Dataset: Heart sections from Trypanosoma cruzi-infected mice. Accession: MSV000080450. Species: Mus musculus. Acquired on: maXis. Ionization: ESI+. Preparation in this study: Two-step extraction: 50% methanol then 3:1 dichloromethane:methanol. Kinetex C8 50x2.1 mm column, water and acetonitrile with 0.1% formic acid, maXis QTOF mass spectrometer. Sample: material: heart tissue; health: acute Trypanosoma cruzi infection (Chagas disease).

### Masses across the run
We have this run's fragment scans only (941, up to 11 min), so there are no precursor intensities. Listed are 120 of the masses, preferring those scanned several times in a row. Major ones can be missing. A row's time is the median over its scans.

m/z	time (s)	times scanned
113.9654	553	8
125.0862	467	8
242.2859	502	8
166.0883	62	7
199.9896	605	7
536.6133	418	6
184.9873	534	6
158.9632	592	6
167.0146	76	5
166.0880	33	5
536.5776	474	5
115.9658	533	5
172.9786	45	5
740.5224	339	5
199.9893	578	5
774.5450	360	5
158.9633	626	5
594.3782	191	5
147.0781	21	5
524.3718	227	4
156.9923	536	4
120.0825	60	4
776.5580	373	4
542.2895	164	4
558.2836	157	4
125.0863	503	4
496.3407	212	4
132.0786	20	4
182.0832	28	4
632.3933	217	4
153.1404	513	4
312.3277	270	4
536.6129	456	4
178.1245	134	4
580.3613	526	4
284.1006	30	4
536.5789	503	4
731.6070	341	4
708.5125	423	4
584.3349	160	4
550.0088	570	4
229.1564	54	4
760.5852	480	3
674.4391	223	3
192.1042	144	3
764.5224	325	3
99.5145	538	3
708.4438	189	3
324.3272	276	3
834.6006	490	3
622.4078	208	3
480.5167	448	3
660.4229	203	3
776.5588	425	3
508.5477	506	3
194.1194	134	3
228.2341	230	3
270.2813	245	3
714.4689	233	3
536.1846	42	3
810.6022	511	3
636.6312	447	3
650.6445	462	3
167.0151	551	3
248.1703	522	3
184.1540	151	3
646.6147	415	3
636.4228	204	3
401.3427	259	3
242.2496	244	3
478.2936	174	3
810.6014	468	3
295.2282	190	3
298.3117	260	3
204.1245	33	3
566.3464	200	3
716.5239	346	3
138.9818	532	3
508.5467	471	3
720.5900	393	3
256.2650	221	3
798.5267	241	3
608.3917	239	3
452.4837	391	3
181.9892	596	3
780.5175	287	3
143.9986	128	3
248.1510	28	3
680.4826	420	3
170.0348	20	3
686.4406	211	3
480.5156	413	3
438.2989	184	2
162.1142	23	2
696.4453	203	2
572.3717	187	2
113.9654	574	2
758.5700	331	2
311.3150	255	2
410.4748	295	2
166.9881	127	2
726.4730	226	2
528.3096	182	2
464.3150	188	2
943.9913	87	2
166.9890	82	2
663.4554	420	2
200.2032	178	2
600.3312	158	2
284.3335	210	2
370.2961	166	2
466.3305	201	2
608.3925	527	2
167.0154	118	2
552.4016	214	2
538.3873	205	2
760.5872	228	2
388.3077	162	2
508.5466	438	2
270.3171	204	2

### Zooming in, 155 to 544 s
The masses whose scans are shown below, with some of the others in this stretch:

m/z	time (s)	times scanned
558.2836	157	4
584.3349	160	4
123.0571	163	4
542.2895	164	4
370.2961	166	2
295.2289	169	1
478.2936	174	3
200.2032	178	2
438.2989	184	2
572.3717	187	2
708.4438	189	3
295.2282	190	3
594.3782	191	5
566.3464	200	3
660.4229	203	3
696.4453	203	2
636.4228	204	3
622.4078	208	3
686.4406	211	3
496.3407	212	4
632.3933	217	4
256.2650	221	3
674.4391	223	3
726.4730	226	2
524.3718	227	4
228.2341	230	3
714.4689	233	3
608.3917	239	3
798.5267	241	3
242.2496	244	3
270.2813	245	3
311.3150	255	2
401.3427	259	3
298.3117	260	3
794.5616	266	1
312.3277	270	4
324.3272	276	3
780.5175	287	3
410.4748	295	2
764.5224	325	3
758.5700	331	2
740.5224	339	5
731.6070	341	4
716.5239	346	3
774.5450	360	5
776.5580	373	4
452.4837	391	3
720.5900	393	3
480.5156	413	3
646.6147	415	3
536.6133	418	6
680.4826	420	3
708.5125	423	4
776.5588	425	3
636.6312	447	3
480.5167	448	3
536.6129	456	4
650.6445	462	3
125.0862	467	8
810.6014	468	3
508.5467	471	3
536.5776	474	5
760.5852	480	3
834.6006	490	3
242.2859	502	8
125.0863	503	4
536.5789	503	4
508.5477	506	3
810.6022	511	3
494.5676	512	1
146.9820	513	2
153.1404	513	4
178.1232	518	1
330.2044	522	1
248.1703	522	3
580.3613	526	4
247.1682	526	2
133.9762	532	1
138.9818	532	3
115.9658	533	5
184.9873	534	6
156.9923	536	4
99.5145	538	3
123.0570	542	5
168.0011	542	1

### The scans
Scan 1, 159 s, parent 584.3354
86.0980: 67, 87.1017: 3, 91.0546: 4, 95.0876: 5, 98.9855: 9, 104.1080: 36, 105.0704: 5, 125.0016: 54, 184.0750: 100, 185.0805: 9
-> A weak lead: LPC 22:6;O, C30H50NO8P, [M+H]+. Estimated probability 0.58.
Fragment ions: 86.0980: C5H12N+; 98.9855: H4O4P+; 104.1080: C5H14NO+; 105.0704: C8H9+

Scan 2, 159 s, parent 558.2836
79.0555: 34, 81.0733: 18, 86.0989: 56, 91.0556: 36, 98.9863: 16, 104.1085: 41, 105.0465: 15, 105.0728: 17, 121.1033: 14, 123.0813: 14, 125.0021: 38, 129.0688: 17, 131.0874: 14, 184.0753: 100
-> Small ions: 104.1085 C5H14NO+, 79.0555 C6H7+. Commonly read as 104.1085 (choline), though other structures fit.

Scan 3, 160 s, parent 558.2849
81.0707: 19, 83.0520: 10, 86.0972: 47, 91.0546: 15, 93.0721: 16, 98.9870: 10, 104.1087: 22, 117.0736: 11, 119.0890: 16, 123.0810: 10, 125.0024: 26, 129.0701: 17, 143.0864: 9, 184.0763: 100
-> Small ions: 143.0864 C11H11+, 129.0701 C10H9+, 91.0546 C7H7+, 86.0972 C5H12N+, 81.0707 C6H9+. Commonly read as 86.0972 (leucine or isoleucine immonium), though other structures fit.

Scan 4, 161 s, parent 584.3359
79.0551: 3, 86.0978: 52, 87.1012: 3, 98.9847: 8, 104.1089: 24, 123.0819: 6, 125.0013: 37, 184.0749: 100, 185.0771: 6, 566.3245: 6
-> A weak lead: LPC 22:6;O, C30H50NO8P, [M+H]+. Estimated probability 0.58.
Fragment ions: 86.0978: C5H12N+; 98.9847: H4O4P+; 123.0819: C8H11O+; 566.3245: C30H49NO7P+ (H2O lost)

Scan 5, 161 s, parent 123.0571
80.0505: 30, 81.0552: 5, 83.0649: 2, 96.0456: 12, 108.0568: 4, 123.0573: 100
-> Precursor loses HCN to 96.0456, HNCO to 80.0505. Small ions: 96.0456 C5H6NO+, 80.0505 C5H6N+.

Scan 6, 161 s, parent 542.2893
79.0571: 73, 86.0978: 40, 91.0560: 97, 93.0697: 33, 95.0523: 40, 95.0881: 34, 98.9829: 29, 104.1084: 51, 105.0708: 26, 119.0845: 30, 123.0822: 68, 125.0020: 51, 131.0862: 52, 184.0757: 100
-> Small ions: 131.0862 C10H11+, 105.0708 C8H9+, 104.1084 C5H14NO+, 86.0978 C5H12N+. Commonly read as 104.1084 (choline), though other structures fit.

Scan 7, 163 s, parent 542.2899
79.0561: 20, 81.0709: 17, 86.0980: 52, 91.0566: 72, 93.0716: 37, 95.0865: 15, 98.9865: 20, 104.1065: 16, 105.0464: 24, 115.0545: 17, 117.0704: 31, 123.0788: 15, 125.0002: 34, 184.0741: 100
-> Small ions: 117.0704 C9H9+, 115.0545 C9H7+, 104.1065 C5H14NO+, 95.0865 C7H11+, 86.0980 C5H12N+, 81.0709 C6H9+. Commonly read as 104.1065 (choline), though other structures fit.

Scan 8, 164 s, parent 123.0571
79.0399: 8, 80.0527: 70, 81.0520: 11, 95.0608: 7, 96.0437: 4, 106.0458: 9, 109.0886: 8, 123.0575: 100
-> Ion formula probably C4H12O2P+. Possibly formed in the source.

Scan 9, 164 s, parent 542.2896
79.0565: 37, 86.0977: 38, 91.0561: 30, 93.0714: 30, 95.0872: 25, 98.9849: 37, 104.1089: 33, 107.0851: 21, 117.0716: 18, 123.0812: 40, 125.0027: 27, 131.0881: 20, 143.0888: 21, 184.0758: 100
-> Small ions: 93.0714 C7H9+, 86.0977 C5H12N+.

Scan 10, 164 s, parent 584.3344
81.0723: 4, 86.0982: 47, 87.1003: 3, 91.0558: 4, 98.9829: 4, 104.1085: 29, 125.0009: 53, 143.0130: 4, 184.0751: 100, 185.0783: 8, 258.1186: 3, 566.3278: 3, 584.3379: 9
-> A weak lead: LPC 22:6;O, C30H50NO8P, [M+H]+. Estimated probability 0.57.
Fragment ions: 91.0558: C7H7+; 104.1085: C5H14NO+; 584.3379: C30H51NO8P+ precursor

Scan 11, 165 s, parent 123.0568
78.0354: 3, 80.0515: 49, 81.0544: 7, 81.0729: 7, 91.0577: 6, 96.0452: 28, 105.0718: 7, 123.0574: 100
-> Ion formula probably C4H12O2P+. Possibly formed in the source.

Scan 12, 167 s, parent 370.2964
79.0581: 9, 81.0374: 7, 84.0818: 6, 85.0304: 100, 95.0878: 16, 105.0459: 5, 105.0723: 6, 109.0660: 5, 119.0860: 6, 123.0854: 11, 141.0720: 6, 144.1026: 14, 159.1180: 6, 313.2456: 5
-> The ion is C21H40NO4+. Some main peaks are unassigned, so the spectrum may be mixed.

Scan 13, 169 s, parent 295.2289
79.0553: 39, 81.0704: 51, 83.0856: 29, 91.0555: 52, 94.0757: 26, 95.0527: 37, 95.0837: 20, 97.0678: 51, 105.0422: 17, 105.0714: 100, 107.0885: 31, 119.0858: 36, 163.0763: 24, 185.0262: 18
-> Ion formula probably C18H31O3+. Some main peaks are unassigned, so the spectrum may be mixed.

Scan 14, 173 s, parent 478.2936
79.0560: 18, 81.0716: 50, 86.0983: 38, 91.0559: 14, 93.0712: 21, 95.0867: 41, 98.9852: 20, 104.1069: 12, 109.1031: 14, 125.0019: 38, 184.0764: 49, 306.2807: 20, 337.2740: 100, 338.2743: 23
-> Ion formula probably C23H45NO7P+. Estimated probability 0.74. Likely class: Glycerophospholipids.
Fragment ions: 93.0712: C7H9+; 95.0867: C7H11+; 98.9852: H4O4P+; 104.1069: C5H14NO+; 184.0764: C12H10NO+; 306.2807: C20H36NO+; 337.2740: C21H37O3+

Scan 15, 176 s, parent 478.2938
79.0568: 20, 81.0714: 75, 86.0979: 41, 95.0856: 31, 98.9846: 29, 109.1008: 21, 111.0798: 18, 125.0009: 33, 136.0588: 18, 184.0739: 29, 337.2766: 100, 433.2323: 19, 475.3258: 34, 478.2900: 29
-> Ion formula probably C23H45NO7P+. Estimated probability 0.59.
Fragment ions: 81.0714: C6H9+; 86.0979: C5H12N+; 95.0856: C7H11+; 98.9846: H4O4P+; 109.1008: C8H13+; 111.0798: C7H11O+; 184.0739: C5H15NO4P+; 337.2766: C21H37O3+; 433.2323: C21H38O7P+ (C2H7N lost); 478.2900: C23H45NO7P+ precursor

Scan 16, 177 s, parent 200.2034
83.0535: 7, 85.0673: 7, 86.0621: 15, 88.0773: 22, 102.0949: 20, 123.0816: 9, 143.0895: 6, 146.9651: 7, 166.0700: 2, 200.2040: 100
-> Small ions: 88.0773 C4H10NO+.

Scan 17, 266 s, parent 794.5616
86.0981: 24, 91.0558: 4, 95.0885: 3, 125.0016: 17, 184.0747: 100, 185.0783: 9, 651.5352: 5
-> Ion C45H81NO8P+, likely [M+H]+ of C45H80NO8P; structure open. Estimated probability 0.97. Likely class: Glycerophospholipids.

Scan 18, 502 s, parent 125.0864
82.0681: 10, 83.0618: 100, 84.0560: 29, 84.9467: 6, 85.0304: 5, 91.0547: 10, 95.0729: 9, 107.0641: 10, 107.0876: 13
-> Not annotated.

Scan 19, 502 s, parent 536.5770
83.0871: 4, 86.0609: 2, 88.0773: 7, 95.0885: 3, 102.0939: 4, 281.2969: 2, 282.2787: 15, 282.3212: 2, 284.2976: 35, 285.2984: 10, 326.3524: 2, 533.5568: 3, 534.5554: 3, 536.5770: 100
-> Tentatively N-octadecyloctadecanamide, CCCCCCCCCCCCCCCCCCNC(=O)CCCCCCCCCCCCCCCCC or a related isomer (C36H73NO, [M+H]+). A better scan would help confirm this. Estimated probability 0.62.
Fragment ions: 86.0609: C4H8NO+; 282.2787: C18H36NO+; 284.2976: C18H38NO+; 536.5770: C36H74NO+ precursor

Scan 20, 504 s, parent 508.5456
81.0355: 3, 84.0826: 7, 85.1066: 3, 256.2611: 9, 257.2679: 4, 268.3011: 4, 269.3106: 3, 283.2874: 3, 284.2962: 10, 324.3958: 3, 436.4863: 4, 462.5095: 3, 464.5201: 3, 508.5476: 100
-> Ion formula probably C34H70NO+.

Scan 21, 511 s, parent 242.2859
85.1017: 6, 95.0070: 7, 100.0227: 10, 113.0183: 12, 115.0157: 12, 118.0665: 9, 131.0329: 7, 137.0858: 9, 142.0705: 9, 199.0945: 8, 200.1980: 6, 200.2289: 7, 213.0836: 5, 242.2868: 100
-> Ion formula probably C16H36N+. A better scan would help confirm this.

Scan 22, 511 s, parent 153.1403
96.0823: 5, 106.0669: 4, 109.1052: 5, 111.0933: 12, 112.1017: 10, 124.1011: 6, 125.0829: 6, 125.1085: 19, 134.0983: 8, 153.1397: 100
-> Precursor loses C2H4 to 125.1085, C3H6 to 111.0933. Small ions: 125.1085 C7H13N2+, 96.0823 C6H10N+.

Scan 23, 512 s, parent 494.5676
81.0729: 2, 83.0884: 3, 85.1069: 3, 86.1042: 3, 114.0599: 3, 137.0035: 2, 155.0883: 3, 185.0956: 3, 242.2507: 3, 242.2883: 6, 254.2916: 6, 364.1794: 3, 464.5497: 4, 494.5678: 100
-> Ion formula probably C34H72N+. A better scan would help confirm this.

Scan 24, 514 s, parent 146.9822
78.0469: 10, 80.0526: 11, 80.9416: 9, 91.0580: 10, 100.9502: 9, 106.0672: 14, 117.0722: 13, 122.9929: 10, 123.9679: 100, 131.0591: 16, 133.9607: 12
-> Likely inorganic or metal-containing ion. A better scan would help confirm this. Estimated probability 0.77.

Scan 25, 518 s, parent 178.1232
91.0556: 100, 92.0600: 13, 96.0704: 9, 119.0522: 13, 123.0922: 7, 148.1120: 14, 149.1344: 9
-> The ion is C11H16NO+. A better scan would help confirm this. Estimated probability 0.98.
Fragment ions: 91.0556: C7H7+ (C4H9NO lost); 148.1120: C10H14N+ (CH2O lost)
Possible structures for C11H16NO [M]+ (probability): 0.18 (2-formylphenyl)methyl-trimethylazanium, C[N+](C)(C)Cc1ccccc1C=O; 0.16 trimethyl(phenacyl)azanium, C[N+](C)(C)CC(=O)c1ccccc1; 0.10 trimethyl-(4-methylbenzoyl)azanium, Cc1ccc(C(=O)[N+](C)(C)C)cc1; 0.56 none of these

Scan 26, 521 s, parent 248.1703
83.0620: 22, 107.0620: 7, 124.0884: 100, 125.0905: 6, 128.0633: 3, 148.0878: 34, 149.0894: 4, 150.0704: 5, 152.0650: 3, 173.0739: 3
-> The ion is C12H19N6+. The selected precursor is its M+1 isotope peak. Estimated probability 0.96.

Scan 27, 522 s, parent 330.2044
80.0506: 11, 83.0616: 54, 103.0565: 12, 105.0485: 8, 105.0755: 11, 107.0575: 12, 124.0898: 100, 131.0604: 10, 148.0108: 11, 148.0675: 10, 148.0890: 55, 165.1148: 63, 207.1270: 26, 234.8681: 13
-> Small ions: 83.0616 C4H7N2+, 80.0506 C5H6N+.

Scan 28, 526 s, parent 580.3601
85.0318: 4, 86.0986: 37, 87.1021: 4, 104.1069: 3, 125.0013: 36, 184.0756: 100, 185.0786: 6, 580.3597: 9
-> Ion C28H55NO9P+, likely [M+H]+ of C28H54NO9P; structure open. Estimated probability 0.92. Likely class: Glycerophospholipids.
Fragment ions: 184.0756: C12H10NO+; 580.3597: C28H55NO9P+ precursor

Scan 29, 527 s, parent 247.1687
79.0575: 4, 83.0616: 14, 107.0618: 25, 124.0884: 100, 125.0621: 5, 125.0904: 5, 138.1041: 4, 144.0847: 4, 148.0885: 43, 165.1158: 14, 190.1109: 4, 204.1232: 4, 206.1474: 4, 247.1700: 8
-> Ion formula probably C12H19N6+. A better scan would help confirm this. Estimated probability 0.83.
Fragment ions: 83.0616: C4H7N2+; 107.0618: C6H7N2+; 124.0884: C6H10N3+

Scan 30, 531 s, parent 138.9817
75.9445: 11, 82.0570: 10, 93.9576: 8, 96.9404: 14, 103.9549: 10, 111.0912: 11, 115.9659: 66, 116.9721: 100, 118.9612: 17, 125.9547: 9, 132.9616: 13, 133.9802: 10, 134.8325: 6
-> Likely inorganic or metal-containing ion. Estimated probability 0.80.

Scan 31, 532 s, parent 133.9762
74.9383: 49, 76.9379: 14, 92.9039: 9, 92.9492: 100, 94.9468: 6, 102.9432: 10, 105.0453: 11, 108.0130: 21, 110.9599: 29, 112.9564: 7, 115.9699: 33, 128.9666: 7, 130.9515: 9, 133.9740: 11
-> Likely inorganic or metal-containing ion. Estimated probability 0.80.

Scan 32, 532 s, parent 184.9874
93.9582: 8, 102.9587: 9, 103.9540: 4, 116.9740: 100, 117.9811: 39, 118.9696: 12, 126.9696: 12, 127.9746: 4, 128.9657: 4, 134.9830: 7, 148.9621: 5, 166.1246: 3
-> Likely inorganic or metal-containing ion. Estimated probability 0.80.

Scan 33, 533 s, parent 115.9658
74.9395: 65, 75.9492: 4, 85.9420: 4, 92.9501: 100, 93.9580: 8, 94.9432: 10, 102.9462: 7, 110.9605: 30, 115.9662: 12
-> Likely inorganic or metal-containing ion. Estimated probability 0.80.

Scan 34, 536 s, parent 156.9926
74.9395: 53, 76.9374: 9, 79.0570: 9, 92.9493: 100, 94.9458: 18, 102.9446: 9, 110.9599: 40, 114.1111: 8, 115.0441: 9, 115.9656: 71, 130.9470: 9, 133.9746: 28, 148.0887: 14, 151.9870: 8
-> Likely inorganic or metal-containing ion. Estimated probability 0.80.

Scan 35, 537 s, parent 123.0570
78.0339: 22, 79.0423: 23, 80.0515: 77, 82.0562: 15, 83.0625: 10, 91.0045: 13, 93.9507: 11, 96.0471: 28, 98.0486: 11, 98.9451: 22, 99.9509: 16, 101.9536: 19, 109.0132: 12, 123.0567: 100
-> Precursor loses HCN to 96.0471, HNCO to 80.0515. Small ions: 78.0339 C5H4N+.

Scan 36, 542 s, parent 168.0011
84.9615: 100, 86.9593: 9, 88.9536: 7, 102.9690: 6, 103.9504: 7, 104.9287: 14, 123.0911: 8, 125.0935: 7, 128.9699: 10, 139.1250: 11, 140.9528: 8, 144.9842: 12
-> Likely inorganic or metal-containing ion. A better scan would help confirm this. Estimated probability 0.77.

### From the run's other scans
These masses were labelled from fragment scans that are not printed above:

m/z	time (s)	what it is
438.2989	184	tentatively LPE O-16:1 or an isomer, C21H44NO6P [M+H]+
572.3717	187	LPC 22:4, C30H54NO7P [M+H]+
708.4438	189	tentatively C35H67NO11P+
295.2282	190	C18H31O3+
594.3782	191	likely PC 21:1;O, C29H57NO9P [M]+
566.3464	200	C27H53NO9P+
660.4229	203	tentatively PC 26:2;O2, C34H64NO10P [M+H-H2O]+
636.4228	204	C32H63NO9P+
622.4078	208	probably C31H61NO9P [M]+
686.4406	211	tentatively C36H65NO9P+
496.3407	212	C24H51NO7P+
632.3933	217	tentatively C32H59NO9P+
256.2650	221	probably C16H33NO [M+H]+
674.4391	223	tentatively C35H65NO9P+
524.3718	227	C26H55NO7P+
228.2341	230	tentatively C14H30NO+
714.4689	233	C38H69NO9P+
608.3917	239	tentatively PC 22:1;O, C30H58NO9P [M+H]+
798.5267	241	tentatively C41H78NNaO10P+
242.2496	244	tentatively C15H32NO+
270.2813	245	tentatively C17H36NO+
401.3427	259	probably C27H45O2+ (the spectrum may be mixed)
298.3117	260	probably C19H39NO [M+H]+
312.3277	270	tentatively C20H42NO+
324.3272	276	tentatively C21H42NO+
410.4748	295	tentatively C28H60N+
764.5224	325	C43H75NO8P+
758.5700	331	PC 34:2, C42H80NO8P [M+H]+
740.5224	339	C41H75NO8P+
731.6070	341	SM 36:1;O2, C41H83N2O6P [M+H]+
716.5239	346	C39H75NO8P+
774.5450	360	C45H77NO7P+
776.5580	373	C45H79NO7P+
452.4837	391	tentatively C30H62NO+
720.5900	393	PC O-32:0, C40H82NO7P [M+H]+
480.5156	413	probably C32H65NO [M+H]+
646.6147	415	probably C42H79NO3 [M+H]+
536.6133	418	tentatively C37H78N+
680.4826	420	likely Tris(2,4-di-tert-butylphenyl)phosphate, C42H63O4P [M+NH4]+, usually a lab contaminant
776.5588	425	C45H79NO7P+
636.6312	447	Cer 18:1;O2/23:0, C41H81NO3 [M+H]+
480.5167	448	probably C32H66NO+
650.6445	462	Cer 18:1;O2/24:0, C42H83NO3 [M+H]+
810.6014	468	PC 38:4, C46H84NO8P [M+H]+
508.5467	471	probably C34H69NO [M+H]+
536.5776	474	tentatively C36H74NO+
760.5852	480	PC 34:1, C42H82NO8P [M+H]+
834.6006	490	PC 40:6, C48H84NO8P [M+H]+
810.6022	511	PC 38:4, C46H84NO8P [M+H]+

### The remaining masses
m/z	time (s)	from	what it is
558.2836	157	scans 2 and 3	unlabelled
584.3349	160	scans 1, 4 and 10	tentatively LPC 22:6;O, C30H50NO8P [M+H]+
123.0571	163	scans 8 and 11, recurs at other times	tentatively C4H12O2P+ (perhaps background, or a peak's tail)
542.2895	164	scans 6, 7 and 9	unlabelled
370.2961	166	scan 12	probably C21H40NO4+ (the spectrum may be mixed)
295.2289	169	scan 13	tentatively C18H31O3+ (the spectrum may be mixed)
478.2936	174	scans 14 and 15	tentatively C23H45NO7P+
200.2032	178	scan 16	unlabelled
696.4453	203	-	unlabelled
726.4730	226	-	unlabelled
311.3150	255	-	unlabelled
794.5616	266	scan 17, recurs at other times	probably C45H80NO8P [M+H]+ (perhaps background, or a peak's tail)
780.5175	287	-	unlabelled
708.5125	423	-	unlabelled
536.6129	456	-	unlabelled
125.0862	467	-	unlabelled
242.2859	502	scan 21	tentatively C16H36N+
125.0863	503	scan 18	unlabelled
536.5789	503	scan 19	tentatively N-octadecyloctadecanamide or an isomer, C36H73NO [M+H]+, usually a lab contaminant
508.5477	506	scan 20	tentatively C34H70NO+
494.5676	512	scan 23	tentatively C34H72N+
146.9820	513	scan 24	probably an inorganic or metal-containing ion
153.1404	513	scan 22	unlabelled
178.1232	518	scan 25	probably C11H16NO+
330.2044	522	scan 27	unlabelled
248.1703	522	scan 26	perhaps an isotope peak of C12H19N6+
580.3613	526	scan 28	probably C28H54NO9P [M+H]+
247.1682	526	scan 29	tentatively C12H19N6+
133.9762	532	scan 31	probably an inorganic or metal-containing ion
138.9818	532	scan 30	probably an inorganic or metal-containing ion
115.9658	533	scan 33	probably an inorganic or metal-containing ion
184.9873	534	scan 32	probably an inorganic or metal-containing ion
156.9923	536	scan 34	probably an inorganic or metal-containing ion
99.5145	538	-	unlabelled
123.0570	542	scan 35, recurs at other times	unlabelled (perhaps background, or a peak's tail)
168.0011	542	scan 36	probably an inorganic or metal-containing ion